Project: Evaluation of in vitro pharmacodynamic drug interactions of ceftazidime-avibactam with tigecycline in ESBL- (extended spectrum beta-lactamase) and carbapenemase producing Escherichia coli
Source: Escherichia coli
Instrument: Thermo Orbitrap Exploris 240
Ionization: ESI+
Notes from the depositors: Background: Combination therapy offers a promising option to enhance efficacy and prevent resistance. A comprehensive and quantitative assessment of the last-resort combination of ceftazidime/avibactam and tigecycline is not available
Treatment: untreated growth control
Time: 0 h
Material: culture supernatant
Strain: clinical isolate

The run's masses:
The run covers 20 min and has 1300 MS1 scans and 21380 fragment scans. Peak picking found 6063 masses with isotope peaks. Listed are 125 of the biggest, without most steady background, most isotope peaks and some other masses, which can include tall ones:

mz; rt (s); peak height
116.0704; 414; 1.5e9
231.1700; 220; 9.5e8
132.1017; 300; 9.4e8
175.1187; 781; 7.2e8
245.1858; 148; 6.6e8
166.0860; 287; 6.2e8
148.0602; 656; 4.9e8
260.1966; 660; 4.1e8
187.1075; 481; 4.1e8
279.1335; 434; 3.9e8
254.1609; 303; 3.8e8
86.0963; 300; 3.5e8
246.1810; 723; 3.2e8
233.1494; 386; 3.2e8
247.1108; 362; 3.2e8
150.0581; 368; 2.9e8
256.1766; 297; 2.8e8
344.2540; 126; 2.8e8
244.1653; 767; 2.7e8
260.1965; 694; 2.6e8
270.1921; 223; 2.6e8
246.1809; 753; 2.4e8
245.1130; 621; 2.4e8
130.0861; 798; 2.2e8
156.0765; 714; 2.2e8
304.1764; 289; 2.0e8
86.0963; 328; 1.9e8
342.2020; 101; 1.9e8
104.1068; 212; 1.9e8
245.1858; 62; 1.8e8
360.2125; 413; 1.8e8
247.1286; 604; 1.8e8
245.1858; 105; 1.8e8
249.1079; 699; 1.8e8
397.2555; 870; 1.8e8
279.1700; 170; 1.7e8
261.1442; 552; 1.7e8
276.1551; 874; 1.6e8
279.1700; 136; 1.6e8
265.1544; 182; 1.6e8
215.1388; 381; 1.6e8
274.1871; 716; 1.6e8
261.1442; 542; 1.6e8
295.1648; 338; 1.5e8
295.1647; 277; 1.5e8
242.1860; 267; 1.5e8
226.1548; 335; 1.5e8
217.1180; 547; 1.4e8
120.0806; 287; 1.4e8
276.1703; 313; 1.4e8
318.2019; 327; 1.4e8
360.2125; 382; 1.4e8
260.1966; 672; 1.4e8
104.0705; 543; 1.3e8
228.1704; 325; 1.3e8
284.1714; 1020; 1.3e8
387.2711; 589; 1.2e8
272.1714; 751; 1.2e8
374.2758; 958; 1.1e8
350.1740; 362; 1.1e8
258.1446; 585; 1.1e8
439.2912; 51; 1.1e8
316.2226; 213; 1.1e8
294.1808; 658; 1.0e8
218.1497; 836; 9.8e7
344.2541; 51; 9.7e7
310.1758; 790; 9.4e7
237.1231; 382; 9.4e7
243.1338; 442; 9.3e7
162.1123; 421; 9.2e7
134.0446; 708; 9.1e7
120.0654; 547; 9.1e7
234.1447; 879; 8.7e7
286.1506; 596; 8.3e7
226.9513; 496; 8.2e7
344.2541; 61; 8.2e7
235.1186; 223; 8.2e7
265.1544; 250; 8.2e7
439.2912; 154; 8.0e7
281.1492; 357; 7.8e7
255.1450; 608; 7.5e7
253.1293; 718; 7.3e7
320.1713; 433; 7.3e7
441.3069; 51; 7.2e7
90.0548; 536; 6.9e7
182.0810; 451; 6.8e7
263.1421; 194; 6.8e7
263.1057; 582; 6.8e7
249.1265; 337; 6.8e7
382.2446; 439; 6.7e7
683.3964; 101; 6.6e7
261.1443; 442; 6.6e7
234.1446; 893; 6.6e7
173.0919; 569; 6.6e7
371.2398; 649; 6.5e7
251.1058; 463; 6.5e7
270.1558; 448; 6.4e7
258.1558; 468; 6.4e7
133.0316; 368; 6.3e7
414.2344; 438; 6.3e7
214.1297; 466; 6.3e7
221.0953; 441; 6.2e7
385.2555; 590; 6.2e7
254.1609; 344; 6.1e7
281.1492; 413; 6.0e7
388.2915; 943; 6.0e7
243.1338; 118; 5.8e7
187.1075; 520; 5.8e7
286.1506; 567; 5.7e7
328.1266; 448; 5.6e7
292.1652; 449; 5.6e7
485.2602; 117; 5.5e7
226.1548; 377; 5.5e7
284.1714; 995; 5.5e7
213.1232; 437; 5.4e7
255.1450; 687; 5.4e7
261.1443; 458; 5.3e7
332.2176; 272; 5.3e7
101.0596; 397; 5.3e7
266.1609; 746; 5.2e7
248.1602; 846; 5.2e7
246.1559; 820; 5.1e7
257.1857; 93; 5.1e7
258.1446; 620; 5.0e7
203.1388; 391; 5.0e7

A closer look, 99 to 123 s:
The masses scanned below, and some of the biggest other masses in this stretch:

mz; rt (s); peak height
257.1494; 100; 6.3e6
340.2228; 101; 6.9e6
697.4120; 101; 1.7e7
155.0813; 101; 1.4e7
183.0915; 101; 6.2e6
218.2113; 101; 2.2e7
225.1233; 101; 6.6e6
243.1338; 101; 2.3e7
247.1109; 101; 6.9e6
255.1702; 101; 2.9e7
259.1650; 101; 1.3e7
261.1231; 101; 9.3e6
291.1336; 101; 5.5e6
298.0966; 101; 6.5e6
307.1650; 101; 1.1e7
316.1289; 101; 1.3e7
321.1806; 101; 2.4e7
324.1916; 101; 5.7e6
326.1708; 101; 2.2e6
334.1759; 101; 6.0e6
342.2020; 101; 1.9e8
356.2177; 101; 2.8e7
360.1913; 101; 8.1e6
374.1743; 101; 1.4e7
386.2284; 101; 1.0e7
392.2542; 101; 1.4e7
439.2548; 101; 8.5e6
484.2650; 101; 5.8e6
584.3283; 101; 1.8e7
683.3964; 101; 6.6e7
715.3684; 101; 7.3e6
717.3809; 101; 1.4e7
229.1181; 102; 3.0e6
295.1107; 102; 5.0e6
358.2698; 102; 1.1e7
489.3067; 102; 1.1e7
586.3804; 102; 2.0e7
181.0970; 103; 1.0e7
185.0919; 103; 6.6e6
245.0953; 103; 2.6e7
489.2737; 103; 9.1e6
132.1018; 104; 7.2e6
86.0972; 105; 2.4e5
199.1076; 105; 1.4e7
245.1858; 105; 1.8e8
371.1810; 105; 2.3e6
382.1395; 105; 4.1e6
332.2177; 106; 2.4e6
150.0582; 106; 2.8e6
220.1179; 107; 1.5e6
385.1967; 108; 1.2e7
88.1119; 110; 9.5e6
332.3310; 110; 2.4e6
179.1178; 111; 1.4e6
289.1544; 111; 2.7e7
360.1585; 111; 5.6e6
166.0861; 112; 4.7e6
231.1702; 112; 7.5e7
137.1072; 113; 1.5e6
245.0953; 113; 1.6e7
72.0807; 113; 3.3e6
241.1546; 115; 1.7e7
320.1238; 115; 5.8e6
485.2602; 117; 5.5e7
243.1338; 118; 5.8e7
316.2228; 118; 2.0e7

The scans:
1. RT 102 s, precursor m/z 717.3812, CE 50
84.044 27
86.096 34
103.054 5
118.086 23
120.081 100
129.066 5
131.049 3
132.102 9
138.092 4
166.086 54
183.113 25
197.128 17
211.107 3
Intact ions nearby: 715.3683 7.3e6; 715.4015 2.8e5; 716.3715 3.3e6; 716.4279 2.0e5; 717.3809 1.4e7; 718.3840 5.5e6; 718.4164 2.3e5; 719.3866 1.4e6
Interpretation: C34H48F3N10O4+ fits the precursor's mass; [M+H]+ of C34H47F3N10O4. Structure not assigned.
Assigned peaks:
- 84.044 C4H6NO+
- 86.096 C5H12N+
- 103.054 C8H7+
- 118.086 C5H12NO2+
- 120.081 C8H10N+
- 129.066 C5H9N2O2+
- 132.102 C6H14NO2+
- 166.086 C9H12NO2+
- 183.113 C9H15N2O2+
- 197.128 C10H17N2O2+

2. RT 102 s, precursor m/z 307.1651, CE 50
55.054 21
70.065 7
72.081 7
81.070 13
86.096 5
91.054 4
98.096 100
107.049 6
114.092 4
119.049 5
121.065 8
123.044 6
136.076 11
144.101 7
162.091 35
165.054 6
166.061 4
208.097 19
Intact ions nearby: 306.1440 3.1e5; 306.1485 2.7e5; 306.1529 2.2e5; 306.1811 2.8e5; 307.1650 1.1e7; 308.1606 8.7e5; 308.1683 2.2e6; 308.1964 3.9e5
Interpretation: C16H23N2O4+; most likely C16H22N2O4 as [M+H]+. No structure assigned. Class: Carboxylic acids and derivatives.
Assigned peaks:
- 55.054 C4H7+
- 70.065 C4H8N+
- 72.081 C4H10N+
- 81.070 C6H9+
- 86.096 C5H12N+
- 91.054 C7H7+
- 98.096 C6H12N+
- 107.049 C7H7O+
- 114.092 C6H12NO+
- 119.049 C8H7O+
- 121.065 C8H9O+
- 123.044 C7H7O2+
- 136.076 C8H10NO+
- 144.101 C7H14NO2+
- 162.091 C10H12NO+
- 165.054 C9H9O3+
- 208.097 C11H14NO3+ loss of C5H9NO

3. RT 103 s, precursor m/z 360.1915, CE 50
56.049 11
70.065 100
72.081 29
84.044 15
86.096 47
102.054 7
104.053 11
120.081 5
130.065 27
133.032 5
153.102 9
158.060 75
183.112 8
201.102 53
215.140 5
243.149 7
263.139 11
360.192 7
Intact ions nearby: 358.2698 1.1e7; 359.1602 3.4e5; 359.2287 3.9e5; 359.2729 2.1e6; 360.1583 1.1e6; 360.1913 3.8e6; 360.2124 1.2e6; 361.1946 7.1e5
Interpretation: C19H26N3O4+; most likely C19H25N3O4 as [M+H]+. No structure assigned.
Assigned peaks:
- 56.049 C3H6N+
- 70.065 C4H8N+
- 72.081 C4H10N+
- 84.044 C4H6NO+
- 86.096 C5H12N+
- 102.054 C4H8NO2+
- 120.081 C8H10N+
- 130.065 C9H8N+
- 153.102 C8H13N2O+
- 158.060 C10H8NO+
- 183.112 C9H15N2O2+
- 201.102 C12H13N2O+
- 215.140 C10H19N2O3+
- 243.149 C15H19N2O+
- 263.139 C14H19N2O3+ loss of C5H7NO
- 360.192 C19H26N3O4+ (precursor)

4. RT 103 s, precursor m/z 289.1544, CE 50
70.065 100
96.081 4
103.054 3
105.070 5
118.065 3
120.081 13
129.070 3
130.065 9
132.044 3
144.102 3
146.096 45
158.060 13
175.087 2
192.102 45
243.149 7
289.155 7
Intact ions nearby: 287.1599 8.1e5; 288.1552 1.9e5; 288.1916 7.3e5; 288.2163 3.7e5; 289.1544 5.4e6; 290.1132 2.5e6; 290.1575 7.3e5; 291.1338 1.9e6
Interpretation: C16H21N2O3+; most likely C16H20N2O3 as [M+H]+. No structure assigned. Class: Carboxylic acids and derivatives.
Assigned peaks:
- 70.065 C4H8N+
- 96.081 C6H10N+
- 105.070 C8H9+
- 120.081 C8H10N+
- 130.065 C9H8N+
- 146.096 C10H12N+
- 158.060 C10H8NO+
- 192.102 C11H14NO2+ loss of C5H7NO
- 243.149 C15H19N2O+ loss of CH2O2
- 289.155 C16H21N2O3+ (precursor)

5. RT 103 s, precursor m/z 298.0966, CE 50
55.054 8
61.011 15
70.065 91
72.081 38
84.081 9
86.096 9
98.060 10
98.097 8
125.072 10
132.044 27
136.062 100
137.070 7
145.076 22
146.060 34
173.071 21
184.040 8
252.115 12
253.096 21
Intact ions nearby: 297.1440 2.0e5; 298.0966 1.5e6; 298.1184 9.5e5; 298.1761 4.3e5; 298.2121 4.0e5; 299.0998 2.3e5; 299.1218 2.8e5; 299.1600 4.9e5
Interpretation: [M+H]+ of C11H15N5O3S; a weak lead is 5'-methylthioadenosine, CSCC1OC(n2cnc3c(N)ncnc32)C(O)C1O or something close to it. The spectrum may be mixed.
Assigned peaks:
- 55.054 C4H7+
- 61.011 C2H5S+
- 70.065 C4H8N+
- 72.081 C4H10N+
- 84.081 C5H10N+
- 86.096 C5H12N+
- 98.060 C5H8NO+
- 98.097 C6H12N+
- 125.072 C6H9N2O+
- 132.044 C8H6NO+
- 136.062 C5H6N5+
- 137.070 C7H9N2O+
- 145.076 C9H9N2+
- 146.060 C9H8NO+
- 173.071 C10H9N2O+
Chance of each structure for C11H15N5O3S [M+H]+:
- 5'-methylthioadenosine, CSCC1OC(n2cnc3c(N)ncnc32)C(O)C1O (0.34)
- CSC1C(O)C(CO)OC1n1cnc2c(N)ncnc21 (0.04)
- something else (0.62)

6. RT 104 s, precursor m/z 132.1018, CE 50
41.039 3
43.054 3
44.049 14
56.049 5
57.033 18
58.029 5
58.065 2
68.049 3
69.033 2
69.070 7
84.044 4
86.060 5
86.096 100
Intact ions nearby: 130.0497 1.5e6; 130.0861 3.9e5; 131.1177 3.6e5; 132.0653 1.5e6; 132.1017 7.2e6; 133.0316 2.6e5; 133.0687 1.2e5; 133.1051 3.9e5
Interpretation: [M+H]+ of C6H13NO2. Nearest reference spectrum Leucine, CC(C)CC(N)C(=O)O; the fit is partial, so an isomer is as likely. The isomer Norleucine (CCCCC(N)C(=O)O) fits about as well.
Assigned peaks:
- 41.039 C3H5+ loss of C3H9NO2
- 43.054 C3H7+ loss of C3H7NO2
- 44.049 C2H6N+ loss of C4H8O2
- 69.070 C5H9+ loss of CH5NO2
- 86.096 C5H12N+ loss of CH2O2

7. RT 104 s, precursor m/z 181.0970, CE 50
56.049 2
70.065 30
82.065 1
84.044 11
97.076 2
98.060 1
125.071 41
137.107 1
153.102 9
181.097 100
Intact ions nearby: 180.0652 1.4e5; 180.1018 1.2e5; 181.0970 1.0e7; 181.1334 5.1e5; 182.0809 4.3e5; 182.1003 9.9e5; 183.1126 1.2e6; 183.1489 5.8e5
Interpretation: The ion is C9H13N2O2+. May be an in-source fragment.
Assigned peaks:
- 56.049 C3H6N+
- 70.065 C4H8N+
- 84.044 C4H6NO+ loss of C5H7NO
- 97.076 C5H9N2+ loss of C4H4O2
- 125.071 C6H9N2O+ loss of C3H4O
- 153.102 C8H13N2O+ loss of CO
- 181.097 C9H13N2O2+ (precursor)

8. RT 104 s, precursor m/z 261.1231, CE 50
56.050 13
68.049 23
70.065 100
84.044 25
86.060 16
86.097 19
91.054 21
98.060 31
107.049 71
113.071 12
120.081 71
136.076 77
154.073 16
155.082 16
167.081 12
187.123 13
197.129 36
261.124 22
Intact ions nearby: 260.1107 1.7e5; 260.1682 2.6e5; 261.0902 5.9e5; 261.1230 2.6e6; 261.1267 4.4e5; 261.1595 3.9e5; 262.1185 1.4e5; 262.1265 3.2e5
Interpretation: C14H16N2O3, [M+H]+: cyclo(tyrosyl-prolyl) or an isomer (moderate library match). O=C1NC(Cc2ccc(O)cc2)C(=O)N2CCCC12.
Assigned peaks:
- 56.050 C3H6N+
- 68.049 C4H6N+
- 70.065 C4H8N+
- 84.044 C4H6NO+
- 86.060 C4H8NO+
- 86.097 C5H12N+
- 91.054 C7H7+
- 98.060 C5H8NO+
- 107.049 C7H7O+
- 113.071 C5H9N2O+
- 120.081 C8H10N+
- 136.076 C8H10NO+
- 154.073 C7H10N2O2+•
- 261.124 C14H17N2O3+ (precursor)

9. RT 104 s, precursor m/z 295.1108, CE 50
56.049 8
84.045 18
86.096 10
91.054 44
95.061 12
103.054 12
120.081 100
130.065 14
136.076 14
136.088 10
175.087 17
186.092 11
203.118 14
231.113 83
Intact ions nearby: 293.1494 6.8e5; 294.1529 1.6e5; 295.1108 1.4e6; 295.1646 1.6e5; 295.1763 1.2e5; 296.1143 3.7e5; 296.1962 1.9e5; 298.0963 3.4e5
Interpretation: C14H19N2O3S+; most likely C14H18N2O3S as [M+H]+. No structure assigned. Class: Carboxylic acids and derivatives.
Assigned peaks:
- 56.049 C3H6N+
- 84.045 C4H6NO+
- 86.096 C5H12N+
- 91.054 C7H7+
- 95.061 C5H7N2+
- 103.054 C8H7+
- 120.081 C8H10N+
- 130.065 C9H8N+
- 136.076 C8H10NO+
- 136.088 C9H12O+•
- 175.087 C10H11N2O+
- 186.092 C12H12NO+
- 203.118 C12H15N2O+ loss of C2H4O2S
- 231.113 C13H15N2O2+ loss of CH4OS

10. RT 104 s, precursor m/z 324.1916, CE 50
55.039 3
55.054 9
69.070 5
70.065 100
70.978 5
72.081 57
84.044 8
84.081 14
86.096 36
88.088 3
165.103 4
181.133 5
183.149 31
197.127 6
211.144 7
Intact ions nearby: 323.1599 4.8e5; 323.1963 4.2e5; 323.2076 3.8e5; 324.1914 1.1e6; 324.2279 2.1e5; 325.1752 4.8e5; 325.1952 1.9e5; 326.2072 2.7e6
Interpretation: Ion formula probably C16H26N3O4+.
Assigned peaks:
- 55.054 C4H7+
- 69.070 C5H9+
- 70.065 C4H8N+
- 72.081 C4H10N+
- 84.044 C4H6NO+
- 84.081 C5H10N+
- 86.096 C5H12N+
- 165.103 C9H13N2O+
- 181.133 C10H17N2O+
- 183.149 C10H19N2O+
- 211.144 C11H19N2O2+

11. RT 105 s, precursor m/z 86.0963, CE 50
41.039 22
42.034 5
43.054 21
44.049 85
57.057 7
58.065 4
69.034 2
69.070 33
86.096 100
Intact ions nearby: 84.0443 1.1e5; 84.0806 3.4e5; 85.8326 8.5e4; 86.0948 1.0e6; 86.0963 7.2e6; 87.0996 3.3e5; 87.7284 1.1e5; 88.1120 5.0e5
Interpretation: The ion is C5H12N+. May be an in-source fragment.
Assigned peaks:
- 41.039 C3H5+ loss of C2H7N
- 42.034 C2H4N+ loss of C3H8
- 43.054 C3H7+ loss of C2H5N
- 44.049 C2H6N+ loss of C3H6
- 58.065 C3H8N+ loss of C2H4
- 69.070 C5H9+ loss of NH3
- 86.096 C5H12N+ (precursor)

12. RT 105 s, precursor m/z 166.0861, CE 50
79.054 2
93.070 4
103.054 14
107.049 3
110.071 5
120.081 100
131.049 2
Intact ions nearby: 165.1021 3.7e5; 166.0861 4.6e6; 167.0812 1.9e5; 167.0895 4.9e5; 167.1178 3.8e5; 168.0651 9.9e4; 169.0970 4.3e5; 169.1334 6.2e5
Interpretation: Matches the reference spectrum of Phenylalanine. Formula C9H11NO2, ion [M+H]+, structure NC(Cc1ccccc1)C(=O)O.
Assigned peaks:
- 79.054 C6H7+ loss of C3H5NO2
- 93.070 C7H9+ loss of C2H3NO2
- 103.054 C8H7+ loss of CH5NO2
- 107.049 C7H7O+ loss of C2H5NO
- 120.081 C8H10N+ loss of CH2O2
- 131.049 C9H7O+ loss of H2O + NH3

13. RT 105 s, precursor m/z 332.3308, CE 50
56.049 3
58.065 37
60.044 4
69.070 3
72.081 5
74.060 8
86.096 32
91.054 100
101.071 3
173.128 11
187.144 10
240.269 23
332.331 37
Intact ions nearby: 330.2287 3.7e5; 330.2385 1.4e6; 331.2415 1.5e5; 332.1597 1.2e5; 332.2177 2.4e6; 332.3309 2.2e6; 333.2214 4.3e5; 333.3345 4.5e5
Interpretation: [M]+ of C23H42N: Benzyl-dimethyl-tetradecylammonium, CCCCCCCCCCCCCC[N+](C)(C)Cc1ccccc1, or an isomer much like it.
Assigned peaks:
- 58.065 C3H8N+
- 72.081 C4H10N+
- 86.096 C5H12N+
- 91.054 C7H7+
- 240.269 C16H34N+ loss of C7H8
- 332.331 C23H42N+ (precursor)

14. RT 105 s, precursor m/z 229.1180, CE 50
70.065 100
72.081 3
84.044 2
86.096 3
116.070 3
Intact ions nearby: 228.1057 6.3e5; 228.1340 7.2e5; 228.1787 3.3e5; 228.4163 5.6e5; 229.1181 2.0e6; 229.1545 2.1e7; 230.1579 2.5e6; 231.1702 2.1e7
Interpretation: C10H17N2O4+; most likely C10H16N2O4 as [M+H]+. No structure assigned. Class: Carboxylic acids and derivatives.
Assigned peaks:
- 70.065 C4H8N+

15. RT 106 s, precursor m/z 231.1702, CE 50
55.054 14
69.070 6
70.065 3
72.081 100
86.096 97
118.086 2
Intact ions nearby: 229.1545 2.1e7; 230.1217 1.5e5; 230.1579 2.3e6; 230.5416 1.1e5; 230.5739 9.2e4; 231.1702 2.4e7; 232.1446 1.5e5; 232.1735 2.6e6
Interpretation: ValylIsoleucine, C11H22N2O3, [M+H]+, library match (level 2). SMILES CCC(C)C(NC(=O)C(N)C(C)C)C(=O)O Could also be Leucylvaline (CC(C)CC(N)C(=O)NC(C(=O)O)C(C)C).
Assigned peaks:
- 55.054 C4H7+
- 70.065 C4H8N+
- 72.081 C4H10N+
- 86.096 C5H12N+

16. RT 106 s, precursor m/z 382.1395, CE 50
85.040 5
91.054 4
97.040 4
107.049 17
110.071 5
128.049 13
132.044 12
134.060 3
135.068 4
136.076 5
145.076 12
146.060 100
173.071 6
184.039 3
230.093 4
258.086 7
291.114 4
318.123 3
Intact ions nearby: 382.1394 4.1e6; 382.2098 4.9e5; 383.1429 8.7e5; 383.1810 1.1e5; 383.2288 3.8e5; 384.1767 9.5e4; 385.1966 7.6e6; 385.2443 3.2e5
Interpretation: C20H20N3O5+; most likely C20H19N3O5 as [M+H]+. No structure assigned.
Assigned peaks:
- 85.040 C3H5N2O+
- 91.054 C7H7+
- 97.040 C4H5N2O+
- 107.049 C7H7O+
- 110.071 C5H8N3+
- 128.049 C9H6N+
- 132.044 C8H6NO+
- 136.076 C8H10NO+
- 145.076 C9H9N2+
- 146.060 C9H8NO+
- 173.071 C10H9N2O+
Chance of each structure for C20H19N3O5 [M+H]+:
- O=C1NC(Cc2ccc(O)cc2)C(=O)N2OC3Nc4ccccc4C3(O)CC12 (in silico) (0.09)
- O=C1NC(CC2(O)C(=O)Nc3ccccc32)C(=O)NC1Cc1ccc(O)cc1 (in silico) (0.03)
- something else (0.88)

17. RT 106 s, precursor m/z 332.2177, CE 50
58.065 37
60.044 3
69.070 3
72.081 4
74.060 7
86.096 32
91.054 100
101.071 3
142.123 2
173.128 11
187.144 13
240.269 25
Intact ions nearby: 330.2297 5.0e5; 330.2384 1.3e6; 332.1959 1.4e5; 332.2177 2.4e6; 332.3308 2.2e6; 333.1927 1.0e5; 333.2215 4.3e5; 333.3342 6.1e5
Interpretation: C15H30N3O5+; most likely C15H29N3O5 as [M+H]+. No structure assigned.
Assigned peaks:
- 58.065 C3H8N+
- 74.060 C3H8NO+
- 86.096 C5H12N+
- 91.054 C7H7+
- 173.128 C8H17N2O2+
- 187.144 C9H19N2O2+
Chance of each structure for C15H29N3O5 [M+H]+:
- Ile-Thr-Val, CCC(C)C(N)C(=O)NC(C(=O)NC(C(=O)O)C(C)C)C(C)O (0.50)
- Leu-Thr-Val, CC(C)CC(N)C(=O)NC(C(=O)NC(C(=O)O)C(C)C)C(C)O (0.08)
- something else (0.42)

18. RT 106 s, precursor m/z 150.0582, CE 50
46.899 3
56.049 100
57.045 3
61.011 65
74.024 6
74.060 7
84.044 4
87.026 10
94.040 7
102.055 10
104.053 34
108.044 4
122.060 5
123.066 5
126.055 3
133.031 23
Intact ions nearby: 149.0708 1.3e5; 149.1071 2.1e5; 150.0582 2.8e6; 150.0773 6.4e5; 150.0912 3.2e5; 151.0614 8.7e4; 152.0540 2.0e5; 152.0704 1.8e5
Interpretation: C5H11NO2S, seen as [M+H]+. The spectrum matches Methionine, CSCCC(N)C(=O)O (MSI level 2).
Assigned peaks:
- 56.049 C3H6N+ loss of C2H6O2S
- 61.011 C2H5S+ loss of C3H7NO2
- 74.024 C2H4NO2+ loss of C3H8S
- 74.060 C3H8NO+ loss of C2H4OS
- 84.044 C4H6NO+
- 87.026 C4H7S+ loss of CH5NO2
- 102.055 C4H8NO2+ loss of CH4S
- 104.053 C4H10NS+ loss of CH2O2
- 133.031 C5H9O2S+ loss of NH3

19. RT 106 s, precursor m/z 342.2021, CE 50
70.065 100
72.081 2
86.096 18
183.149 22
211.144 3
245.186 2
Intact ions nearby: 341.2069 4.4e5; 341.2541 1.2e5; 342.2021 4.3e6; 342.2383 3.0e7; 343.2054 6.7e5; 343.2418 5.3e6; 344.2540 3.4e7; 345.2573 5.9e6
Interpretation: C16H28N3O5+; most likely C16H27N3O5 as [M+H]+. No structure assigned.
Assigned peaks:
- 70.065 C4H8N+
- 86.096 C5H12N+
- 183.149 C10H19N2O+

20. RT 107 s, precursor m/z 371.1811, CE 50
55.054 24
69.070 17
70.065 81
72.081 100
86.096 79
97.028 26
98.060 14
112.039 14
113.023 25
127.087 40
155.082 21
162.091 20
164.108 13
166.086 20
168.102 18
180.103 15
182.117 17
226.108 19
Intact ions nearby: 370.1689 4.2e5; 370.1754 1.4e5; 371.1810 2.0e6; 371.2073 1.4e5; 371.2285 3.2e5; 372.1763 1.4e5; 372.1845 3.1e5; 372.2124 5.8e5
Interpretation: C17H27N2O7+; most likely C17H26N2O7 as [M+H]+. No structure assigned.
Assigned peaks:
- 55.054 C4H7+
- 69.070 C5H9+
- 70.065 C4H8N+
- 72.081 C4H10N+
- 86.096 C5H12N+
- 97.028 C5H5O2+
- 98.060 C5H8NO+
- 112.039 C5H6NO2+
- 113.023 C5H5O3+
- 127.087 C6H11N2O+
- 155.082 C7H11N2O2+
- 162.091 C10H12NO+
- 164.108 C10H14NO+
- 166.086 C9H12NO2+
- 168.102 C9H14NO2+
- 180.103 C10H14NO2+
- 182.117 C10H16NO2+

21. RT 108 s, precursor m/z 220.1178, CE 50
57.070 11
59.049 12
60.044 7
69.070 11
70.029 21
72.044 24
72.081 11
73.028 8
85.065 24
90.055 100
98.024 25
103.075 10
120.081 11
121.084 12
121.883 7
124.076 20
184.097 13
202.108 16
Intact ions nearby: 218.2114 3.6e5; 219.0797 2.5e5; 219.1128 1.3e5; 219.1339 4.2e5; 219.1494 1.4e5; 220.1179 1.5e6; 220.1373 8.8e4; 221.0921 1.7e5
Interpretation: Level 3: C9H17NO5 | [M+H]+ | pantothenic acid or isomer | CC(C)(CO)C(O)C(=O)NCCC(=O)O.
Assigned peaks:
- 57.070 C4H9+
- 59.049 C3H7O+
- 69.070 C5H9+
- 70.029 C3H4NO+
- 72.044 C3H6NO+
- 73.028 C3H5O2+
- 85.065 C5H9O+
- 90.055 C3H8NO2+
- 98.024 C4H4NO2+
- 103.075 C5H11O2+
- 124.076 C7H10NO+
- 184.097 C9H14NO3+ loss of 2 H2O
- 202.108 C9H16NO4+ loss of H2O

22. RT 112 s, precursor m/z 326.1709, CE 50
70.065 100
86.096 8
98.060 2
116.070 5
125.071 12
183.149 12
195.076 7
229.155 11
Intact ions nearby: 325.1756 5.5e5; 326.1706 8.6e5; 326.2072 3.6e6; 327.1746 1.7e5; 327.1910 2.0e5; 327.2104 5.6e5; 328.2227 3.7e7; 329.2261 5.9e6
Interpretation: C15H24N3O5+; most likely C15H23N3O5 as [M+H]+. No structure assigned. The spectrum may be mixed.
Assigned peaks:
- 70.065 C4H8N+
- 86.096 C5H12N+
- 116.070 C5H10NO2+
- 125.071 C6H9N2O+
- 183.149 C10H19N2O+
- 195.076 C9H11N2O3+
- 229.155 C11H21N2O3+ loss of C4H3NO2
Chance of each structure for C15H23N3O5 [M+H]+:
- CC(C)C(NC(=O)C1CCCN1C(=O)C1CCC(=O)N1)C(=O)O (in silico) (0.10)
- something else (0.90)

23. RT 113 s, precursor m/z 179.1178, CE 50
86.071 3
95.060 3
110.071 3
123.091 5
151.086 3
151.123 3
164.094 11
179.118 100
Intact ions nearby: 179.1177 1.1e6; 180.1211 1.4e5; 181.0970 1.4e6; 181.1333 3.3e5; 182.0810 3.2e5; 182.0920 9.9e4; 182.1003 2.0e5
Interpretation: The ion is C10H15N2O+.
Assigned peaks:
- 95.060 C5H7N2+ loss of C5H8O
- 123.091 C7H11N2+ loss of C3H4O
- 151.086 C8H11N2O+ loss of C2H4
- 151.123 C9H15N2+ loss of CO
- 164.094 C9H12N2O+•
- 179.118 C10H15N2O+ (precursor)

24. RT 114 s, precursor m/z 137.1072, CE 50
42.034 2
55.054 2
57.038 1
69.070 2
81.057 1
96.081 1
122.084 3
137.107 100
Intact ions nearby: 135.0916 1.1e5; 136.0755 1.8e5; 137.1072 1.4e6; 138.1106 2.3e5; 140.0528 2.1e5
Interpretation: The ion is C8H13N2+. Class: Diazines.
Assigned peaks:
- 42.034 C2H4N+ loss of C6H9N
- 55.054 C4H7+ loss of C4H6N2
- 69.070 C5H9+ loss of C3H4N2
- 96.081 C6H10N+ loss of C2H3N
- 122.084 C7H10N2+•
- 137.107 C8H13N2+ (precursor)

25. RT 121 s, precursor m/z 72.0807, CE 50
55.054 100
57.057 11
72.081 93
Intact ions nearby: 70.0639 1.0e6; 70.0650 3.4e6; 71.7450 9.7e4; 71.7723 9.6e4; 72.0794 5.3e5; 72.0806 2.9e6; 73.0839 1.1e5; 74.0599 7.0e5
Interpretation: The ion is C4H10N+. May be an in-source fragment.
Assigned peaks:
- 55.054 C4H7+ loss of NH3
- 72.081 C4H10N+ (precursor)

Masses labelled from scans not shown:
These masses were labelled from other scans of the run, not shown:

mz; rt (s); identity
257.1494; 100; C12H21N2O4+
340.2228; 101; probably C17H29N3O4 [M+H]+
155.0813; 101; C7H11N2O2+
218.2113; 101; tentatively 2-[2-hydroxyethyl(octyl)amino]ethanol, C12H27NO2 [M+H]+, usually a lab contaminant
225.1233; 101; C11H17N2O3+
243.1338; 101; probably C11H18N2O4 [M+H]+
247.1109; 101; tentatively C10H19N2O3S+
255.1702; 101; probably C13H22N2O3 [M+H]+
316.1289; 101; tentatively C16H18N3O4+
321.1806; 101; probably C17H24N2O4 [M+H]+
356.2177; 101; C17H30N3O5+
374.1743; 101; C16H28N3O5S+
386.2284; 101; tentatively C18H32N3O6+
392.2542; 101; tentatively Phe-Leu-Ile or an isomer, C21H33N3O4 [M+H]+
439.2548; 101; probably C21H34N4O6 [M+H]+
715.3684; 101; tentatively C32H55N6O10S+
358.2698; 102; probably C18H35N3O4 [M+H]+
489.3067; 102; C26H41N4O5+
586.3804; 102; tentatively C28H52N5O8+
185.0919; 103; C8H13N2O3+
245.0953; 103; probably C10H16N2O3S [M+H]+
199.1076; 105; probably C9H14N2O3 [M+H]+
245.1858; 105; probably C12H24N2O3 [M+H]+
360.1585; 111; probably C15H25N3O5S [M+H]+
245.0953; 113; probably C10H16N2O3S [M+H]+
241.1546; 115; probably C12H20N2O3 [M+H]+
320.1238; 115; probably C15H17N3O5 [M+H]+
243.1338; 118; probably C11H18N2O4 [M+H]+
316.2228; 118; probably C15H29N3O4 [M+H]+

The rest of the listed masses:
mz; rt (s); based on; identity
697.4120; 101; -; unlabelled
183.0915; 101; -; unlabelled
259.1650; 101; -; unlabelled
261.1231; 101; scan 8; tentatively cyclo(tyrosyl-prolyl) or an isomer, C14H16N2O3 [M+H]+
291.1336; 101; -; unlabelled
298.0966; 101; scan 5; tentatively 5'-methylthioadenosine or an isomer, C11H15N5O3S [M+H]+ (the spectrum may be mixed)
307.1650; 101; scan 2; probably C16H22N2O4 [M+H]+
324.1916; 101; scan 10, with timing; probably [M+H-H2O]+ of the molecule that gives 342.2020 (C16H27N3O5)
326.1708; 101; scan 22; probably C15H23N3O5 [M+H]+ (the spectrum may be mixed)
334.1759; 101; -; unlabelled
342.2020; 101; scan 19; probably C16H27N3O5 [M+H]+
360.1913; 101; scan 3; probably C19H25N3O4 [M+H]+
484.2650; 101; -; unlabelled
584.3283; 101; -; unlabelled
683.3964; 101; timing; probably [2M+H]+ of the molecule that gives 342.2020 (C16H27N3O5)
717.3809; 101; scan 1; probably C34H47F3N10O4 [M+H]+
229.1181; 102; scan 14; probably C10H16N2O4 [M+H]+
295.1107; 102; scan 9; probably C14H18N2O3S [M+H]+
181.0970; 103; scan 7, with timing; probably [M+H-H2O]+ of the molecule that gives 199.1076 (C9H14N2O3)
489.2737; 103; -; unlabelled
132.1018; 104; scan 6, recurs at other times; tentatively Leucine or an isomer, C6H13NO2 [M+H]+ (perhaps background, or a peak's tail)
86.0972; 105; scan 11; C5H12N+
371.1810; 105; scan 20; probably C17H26N2O7 [M+H]+
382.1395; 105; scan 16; probably C20H19N3O5 [M+H]+
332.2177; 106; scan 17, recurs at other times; probably C15H29N3O5 [M+H]+ (perhaps background, or a peak's tail)
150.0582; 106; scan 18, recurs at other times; putatively Methionine, C5H11NO2S [M+H]+ (perhaps background, or a peak's tail)
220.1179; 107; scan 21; tentatively pantothenic acid or an isomer, C9H17NO5 [M+H]+
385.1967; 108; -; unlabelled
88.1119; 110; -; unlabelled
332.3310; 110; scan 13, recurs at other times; Benzyl-dimethyl-tetradecylammonium or an isomer, C23H42N [M]+, usually a lab contaminant (perhaps background, or a peak's tail)
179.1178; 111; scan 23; C10H15N2O+
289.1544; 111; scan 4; probably C16H20N2O3 [M+H]+
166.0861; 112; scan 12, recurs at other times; putatively Phenylalanine, C9H11NO2 [M+H]+ (perhaps background, or a peak's tail)
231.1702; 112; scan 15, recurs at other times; putatively ValylIsoleucine or an isomer, C11H22N2O3 [M+H]+ (perhaps background, or a peak's tail)
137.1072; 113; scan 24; C8H13N2+
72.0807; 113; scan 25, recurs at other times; C4H10N+ (perhaps background, or a peak's tail)
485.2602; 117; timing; probably [2M+H]+ of the molecule that gives 243.1338 (C11H18N2O4)

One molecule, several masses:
- At 101 s, 3 masses probably come from one molecule, C16H27N3O5: 342.2020 [M+H]+, 324.1916 [M+H-H2O]+ and 683.3964 [2M+H]+.
- At 105 s, 2 masses probably come from one molecule, C9H14N2O3: 199.1076 [M+H]+ and 181.0970 [M+H-H2O]+.
- At 118 s, 2 masses probably come from one molecule, C11H18N2O4: 243.1338 [M+H]+ and 485.2602 [2M+H]+.